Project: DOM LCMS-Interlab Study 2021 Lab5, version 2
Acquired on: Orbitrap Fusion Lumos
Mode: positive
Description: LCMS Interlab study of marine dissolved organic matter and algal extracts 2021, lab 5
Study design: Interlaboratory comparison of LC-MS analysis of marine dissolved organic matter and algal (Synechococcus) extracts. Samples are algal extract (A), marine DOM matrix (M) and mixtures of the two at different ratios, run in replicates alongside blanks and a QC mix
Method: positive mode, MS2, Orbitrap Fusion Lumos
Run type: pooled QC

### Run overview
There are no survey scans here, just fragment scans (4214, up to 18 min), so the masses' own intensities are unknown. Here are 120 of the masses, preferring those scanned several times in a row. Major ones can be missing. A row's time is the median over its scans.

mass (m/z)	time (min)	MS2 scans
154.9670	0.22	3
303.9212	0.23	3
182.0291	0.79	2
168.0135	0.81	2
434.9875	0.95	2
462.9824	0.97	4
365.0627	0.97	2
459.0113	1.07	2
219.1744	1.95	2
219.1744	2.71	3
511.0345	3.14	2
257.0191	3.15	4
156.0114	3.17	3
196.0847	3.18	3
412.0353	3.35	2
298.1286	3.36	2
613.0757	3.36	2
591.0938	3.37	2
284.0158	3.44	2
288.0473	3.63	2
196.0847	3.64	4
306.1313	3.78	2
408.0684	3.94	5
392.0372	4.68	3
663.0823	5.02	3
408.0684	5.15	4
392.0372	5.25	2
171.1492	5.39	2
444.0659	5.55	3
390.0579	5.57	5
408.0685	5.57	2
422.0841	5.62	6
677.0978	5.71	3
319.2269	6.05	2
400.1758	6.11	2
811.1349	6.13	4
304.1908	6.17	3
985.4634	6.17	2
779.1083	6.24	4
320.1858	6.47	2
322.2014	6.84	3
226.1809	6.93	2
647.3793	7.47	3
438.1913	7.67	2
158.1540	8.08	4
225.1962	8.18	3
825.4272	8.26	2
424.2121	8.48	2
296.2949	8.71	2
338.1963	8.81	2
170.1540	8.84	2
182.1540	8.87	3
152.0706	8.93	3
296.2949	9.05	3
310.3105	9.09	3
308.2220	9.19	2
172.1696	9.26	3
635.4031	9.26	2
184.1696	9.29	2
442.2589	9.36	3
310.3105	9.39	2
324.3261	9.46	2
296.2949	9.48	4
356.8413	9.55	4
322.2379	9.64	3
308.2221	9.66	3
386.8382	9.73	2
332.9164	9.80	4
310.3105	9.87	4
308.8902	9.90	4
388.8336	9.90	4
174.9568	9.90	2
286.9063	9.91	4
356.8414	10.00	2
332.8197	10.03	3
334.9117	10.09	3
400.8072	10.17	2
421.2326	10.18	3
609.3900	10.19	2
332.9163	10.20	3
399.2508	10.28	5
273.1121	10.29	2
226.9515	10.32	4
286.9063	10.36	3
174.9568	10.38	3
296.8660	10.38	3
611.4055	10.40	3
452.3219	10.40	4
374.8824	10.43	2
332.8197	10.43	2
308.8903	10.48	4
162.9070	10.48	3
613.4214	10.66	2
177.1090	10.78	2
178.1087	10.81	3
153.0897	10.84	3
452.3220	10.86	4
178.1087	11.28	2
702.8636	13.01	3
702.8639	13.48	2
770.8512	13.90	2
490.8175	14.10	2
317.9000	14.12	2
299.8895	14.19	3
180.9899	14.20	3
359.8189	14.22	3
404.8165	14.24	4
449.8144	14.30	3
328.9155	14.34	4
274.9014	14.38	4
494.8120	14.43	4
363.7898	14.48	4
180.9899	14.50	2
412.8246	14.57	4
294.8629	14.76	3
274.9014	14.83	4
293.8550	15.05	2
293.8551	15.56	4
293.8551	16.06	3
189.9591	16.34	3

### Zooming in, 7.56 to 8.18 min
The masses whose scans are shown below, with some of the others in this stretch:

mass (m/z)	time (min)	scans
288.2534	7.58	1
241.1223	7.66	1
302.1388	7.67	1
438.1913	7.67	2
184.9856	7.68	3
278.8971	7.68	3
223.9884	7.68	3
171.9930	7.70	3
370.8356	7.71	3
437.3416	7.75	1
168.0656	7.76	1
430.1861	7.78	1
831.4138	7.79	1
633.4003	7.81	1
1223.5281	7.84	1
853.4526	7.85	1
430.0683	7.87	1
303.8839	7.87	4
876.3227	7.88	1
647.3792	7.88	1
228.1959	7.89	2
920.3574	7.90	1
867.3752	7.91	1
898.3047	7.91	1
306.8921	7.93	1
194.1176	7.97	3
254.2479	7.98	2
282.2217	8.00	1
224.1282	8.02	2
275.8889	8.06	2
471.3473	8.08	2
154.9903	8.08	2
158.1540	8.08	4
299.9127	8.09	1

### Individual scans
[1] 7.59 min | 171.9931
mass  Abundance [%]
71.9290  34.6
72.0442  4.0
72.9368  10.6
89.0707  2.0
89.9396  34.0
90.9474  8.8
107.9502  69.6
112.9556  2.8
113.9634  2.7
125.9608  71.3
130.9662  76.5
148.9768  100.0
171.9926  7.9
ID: Reads as inorganic or metal-containing ion.

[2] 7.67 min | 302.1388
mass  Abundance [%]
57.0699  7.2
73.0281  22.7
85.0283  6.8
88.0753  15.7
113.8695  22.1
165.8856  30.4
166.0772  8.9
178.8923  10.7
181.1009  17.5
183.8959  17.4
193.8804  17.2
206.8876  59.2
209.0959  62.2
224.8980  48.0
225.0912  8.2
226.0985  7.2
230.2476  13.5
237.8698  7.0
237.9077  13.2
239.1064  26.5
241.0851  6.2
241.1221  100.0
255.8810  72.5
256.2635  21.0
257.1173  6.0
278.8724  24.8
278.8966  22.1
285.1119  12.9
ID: Likely formula C17H16O4 ([M+NH4]+, ion C17H20NO4+).

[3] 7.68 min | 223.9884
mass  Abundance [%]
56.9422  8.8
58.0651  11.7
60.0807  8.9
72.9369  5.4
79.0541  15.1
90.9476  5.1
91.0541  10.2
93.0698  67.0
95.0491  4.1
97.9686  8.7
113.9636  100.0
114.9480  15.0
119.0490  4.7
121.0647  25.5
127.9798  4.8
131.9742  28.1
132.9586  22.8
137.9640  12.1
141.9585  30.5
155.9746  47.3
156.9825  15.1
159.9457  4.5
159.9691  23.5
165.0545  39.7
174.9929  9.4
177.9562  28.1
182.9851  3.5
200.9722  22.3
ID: Reads as inorganic or metal-containing ion.

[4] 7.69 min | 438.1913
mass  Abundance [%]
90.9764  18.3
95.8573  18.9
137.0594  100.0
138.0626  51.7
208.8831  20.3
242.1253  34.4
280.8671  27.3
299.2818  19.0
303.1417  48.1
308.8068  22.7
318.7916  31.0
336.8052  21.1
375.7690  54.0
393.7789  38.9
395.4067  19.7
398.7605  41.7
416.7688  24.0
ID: Best ion formula, uncertain: C25H28NO6+. This scan alone may not settle the call. Much of the strong signal is not assigned to this ion.

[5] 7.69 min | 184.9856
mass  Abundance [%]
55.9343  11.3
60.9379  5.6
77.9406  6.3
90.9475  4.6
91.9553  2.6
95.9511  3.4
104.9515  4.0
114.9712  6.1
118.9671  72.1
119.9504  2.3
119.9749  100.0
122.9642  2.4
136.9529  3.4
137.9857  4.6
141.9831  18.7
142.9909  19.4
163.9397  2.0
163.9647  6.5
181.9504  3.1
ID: Reads as inorganic or metal-containing ion.

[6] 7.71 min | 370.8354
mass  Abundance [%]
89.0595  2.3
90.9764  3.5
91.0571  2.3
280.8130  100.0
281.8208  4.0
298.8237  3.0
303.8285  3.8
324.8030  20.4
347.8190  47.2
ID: Reads as inorganic or metal-containing ion.

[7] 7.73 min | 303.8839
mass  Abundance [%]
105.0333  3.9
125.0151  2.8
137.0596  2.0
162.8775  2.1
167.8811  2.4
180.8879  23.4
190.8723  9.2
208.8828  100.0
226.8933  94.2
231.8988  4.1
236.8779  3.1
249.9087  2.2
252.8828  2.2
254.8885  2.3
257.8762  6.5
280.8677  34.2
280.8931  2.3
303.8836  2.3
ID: Reads as inorganic or metal-containing ion.

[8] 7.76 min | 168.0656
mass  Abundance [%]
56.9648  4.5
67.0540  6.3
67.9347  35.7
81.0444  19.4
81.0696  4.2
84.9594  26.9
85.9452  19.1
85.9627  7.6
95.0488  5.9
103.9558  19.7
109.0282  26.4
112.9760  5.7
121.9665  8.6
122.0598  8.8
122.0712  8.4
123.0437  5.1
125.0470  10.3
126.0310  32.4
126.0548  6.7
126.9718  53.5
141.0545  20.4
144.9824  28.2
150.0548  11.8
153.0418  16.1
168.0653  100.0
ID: Best ion formula, uncertain: C8H10NO3+.

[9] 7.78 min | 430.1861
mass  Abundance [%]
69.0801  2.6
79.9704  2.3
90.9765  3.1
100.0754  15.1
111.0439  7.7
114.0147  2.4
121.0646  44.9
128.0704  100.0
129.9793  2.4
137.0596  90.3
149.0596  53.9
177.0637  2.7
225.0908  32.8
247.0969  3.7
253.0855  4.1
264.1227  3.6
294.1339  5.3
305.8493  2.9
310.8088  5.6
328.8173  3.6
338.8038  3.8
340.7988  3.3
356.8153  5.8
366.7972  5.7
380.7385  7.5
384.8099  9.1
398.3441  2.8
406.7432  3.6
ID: Likely formula C23H27NO7 ([M+H]+, ion C23H28NO7+).
Assigned peaks:
  294.1339: C15H20NO5+
  253.0855: C16H13O3+
  225.0908: C15H13O2+
  149.0596: C9H9O2+
  137.0596: C8H9O2+
  128.0704: C6H10NO2+
  121.0646: C8H9O+
  111.0439: C6H7O2+
  100.0754: C5H10NO+

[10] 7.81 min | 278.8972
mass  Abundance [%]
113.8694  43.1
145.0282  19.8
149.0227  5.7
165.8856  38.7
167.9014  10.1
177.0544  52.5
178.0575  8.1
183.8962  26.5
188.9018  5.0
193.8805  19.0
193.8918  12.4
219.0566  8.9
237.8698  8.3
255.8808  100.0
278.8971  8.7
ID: Reads as inorganic or metal-containing ion.

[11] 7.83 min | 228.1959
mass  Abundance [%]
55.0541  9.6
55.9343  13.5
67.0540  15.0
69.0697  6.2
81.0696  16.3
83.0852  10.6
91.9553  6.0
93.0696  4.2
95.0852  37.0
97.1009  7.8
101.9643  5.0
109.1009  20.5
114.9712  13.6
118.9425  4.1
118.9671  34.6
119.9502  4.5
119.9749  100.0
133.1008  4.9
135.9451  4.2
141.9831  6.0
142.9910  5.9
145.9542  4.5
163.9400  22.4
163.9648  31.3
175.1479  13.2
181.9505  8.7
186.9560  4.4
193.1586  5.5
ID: Best ion formula, uncertain: C13H26NO2+. This scan alone may not settle the call. Much of the strong signal is not assigned to this ion.

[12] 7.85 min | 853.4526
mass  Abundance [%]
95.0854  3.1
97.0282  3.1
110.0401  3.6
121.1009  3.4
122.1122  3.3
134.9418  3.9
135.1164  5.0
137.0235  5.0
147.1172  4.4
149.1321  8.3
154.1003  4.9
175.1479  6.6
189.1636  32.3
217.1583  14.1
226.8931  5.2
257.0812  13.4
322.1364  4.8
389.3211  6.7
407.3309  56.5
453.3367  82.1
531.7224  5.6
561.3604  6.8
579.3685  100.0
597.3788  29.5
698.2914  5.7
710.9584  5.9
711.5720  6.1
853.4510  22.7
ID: Small ions: 149.1321 C11H17+, 135.1164 C10H15+.

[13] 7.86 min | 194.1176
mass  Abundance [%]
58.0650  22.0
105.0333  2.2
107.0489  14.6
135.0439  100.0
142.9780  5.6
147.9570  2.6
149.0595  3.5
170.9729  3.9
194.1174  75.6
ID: Likely formula C11H16NO2 ([M]+, ion C11H16NO2+).
Structure candidates for C11H16NO2 [M]+, most likely first:
  (4-carboxyphenyl)methyl-trimethylazanium, C[N+](C)(C)Cc1ccc(C(=O)O)cc1 0.57
  (3-carboxyphenyl)methyl-trimethylazanium, C[N+](C)(C)Cc1cccc(C(=O)O)c1 0.06
  none of these 0.37
Assigned peaks:
  194.1174: C11H16NO2+ precursor
  135.0439: C8H7O2+
  107.0489: C7H7O+
  58.0650: C3H8N+

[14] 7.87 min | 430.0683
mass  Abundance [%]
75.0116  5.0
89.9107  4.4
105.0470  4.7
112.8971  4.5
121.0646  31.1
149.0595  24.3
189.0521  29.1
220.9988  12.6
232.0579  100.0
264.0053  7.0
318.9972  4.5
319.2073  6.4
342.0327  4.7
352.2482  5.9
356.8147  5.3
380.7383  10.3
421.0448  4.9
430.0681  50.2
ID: Small ions: 121.0646 C8H9O+. Ranked ion formulas (unconfirmed): C20H17NO8P+ 0.12.

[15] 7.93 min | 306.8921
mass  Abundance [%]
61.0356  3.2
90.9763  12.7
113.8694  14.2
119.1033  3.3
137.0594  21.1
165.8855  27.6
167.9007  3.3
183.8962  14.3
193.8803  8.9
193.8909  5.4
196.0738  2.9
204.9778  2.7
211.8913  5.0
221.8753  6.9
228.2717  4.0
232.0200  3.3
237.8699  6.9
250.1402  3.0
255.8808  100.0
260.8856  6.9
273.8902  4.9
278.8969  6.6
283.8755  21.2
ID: Reads as inorganic or metal-containing ion.

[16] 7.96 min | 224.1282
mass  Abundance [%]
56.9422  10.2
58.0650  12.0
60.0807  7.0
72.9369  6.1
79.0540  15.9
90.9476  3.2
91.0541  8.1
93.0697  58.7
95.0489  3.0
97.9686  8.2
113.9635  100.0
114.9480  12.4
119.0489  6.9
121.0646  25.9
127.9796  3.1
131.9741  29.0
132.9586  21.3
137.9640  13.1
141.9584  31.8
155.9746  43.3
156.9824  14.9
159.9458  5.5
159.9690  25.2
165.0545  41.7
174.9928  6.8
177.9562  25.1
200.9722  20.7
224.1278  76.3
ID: Best ion formula, uncertain: C12H18NO3+. Much of the strong signal is not assigned to this ion.

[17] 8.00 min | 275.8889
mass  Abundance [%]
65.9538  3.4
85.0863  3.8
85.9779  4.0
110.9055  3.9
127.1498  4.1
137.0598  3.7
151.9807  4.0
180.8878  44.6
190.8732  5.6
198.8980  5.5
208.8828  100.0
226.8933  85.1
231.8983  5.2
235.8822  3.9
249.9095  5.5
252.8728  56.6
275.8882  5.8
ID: Reads as inorganic or metal-containing ion.

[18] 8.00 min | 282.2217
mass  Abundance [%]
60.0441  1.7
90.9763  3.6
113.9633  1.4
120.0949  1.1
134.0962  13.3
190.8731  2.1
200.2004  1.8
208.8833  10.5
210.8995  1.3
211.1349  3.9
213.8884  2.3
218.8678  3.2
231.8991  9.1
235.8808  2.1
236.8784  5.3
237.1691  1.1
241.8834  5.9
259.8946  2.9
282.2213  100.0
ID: Small ions: 134.0962 C9H12N+, 60.0441 C2H6NO+.

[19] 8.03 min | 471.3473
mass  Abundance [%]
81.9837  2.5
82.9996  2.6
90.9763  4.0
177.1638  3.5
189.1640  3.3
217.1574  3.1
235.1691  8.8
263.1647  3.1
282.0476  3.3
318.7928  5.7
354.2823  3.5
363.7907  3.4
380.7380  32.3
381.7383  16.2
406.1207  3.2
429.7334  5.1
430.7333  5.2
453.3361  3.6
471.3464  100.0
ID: The ion is C30H47O4+.

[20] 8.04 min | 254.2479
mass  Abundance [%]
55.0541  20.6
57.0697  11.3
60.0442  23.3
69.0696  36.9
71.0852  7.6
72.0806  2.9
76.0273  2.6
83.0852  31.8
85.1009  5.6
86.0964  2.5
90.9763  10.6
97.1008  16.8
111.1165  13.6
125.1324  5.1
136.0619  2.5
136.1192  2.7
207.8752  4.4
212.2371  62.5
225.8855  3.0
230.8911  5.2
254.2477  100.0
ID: Likely formula C16H31NO ([M+H]+, ion C16H32NO+).
Assigned peaks:
  254.2477: C16H32NO+ precursor
  212.2371: C14H30N+
  125.1324: C9H17+
  111.1165: C8H15+
  97.1008: C7H13+
  85.1009: C6H13+
  83.0852: C6H11+
  72.0806: C4H10N+
  71.0852: C5H11+
  69.0696: C5H9+
  60.0442: C2H6NO+
  57.0697: C4H9+
  55.0541: C4H7+

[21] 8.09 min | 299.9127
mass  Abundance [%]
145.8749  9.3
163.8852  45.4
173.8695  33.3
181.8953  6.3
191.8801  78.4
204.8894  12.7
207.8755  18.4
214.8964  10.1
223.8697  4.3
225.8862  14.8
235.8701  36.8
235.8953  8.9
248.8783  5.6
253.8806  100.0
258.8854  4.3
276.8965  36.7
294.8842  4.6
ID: Reads as inorganic or metal-containing ion.

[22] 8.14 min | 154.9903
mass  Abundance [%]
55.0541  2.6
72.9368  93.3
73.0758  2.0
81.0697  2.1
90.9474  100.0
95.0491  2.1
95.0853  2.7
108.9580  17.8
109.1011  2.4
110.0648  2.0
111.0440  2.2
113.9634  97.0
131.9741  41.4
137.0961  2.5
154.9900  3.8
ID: Reads as inorganic or metal-containing ion.

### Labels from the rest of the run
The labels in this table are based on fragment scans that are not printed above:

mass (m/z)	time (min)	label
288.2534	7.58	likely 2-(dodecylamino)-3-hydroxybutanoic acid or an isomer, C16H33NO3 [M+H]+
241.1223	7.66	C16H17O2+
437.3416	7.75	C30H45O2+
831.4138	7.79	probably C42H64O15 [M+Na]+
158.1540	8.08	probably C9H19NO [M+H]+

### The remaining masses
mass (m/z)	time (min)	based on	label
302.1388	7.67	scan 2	probably C17H16O4 [M+NH4]+
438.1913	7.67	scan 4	tentatively C25H28NO6+ (the spectrum may be mixed)
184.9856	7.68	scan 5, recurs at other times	probably an inorganic or metal-containing ion (perhaps background, or a peak's tail)
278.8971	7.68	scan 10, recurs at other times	probably an inorganic or metal-containing ion (perhaps background, or a peak's tail)
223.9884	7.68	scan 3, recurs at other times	probably an inorganic or metal-containing ion (perhaps background, or a peak's tail)
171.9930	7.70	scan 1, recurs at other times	probably an inorganic or metal-containing ion (perhaps background, or a peak's tail)
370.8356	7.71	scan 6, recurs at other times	probably an inorganic or metal-containing ion (perhaps background, or a peak's tail)
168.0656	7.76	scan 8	tentatively C8H10NO3+
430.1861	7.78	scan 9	probably C23H27NO7 [M+H]+
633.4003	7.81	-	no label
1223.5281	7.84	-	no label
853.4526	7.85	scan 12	no label
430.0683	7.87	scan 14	no label
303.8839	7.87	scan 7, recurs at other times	probably an inorganic or metal-containing ion (perhaps background, or a peak's tail)
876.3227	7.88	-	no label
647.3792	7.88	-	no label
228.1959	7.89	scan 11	tentatively C13H26NO2+ (the spectrum may be mixed)
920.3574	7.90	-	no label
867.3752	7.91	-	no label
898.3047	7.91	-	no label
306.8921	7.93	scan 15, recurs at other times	probably an inorganic or metal-containing ion (perhaps background, or a peak's tail)
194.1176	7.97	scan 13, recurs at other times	probably C11H16NO2 [M]+ (perhaps background, or a peak's tail)
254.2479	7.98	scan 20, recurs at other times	probably C16H31NO [M+H]+ (perhaps background, or a peak's tail)
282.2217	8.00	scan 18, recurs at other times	no label (perhaps background, or a peak's tail)
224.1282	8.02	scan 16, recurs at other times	tentatively C12H18NO3+ (the spectrum may be mixed) (perhaps background, or a peak's tail)
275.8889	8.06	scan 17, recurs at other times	probably an inorganic or metal-containing ion (perhaps background, or a peak's tail)
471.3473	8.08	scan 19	probably C30H47O4+
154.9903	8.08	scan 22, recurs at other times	probably an inorganic or metal-containing ion (perhaps background, or a peak's tail)
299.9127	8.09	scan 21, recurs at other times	probably an inorganic or metal-containing ion (perhaps background, or a peak's tail)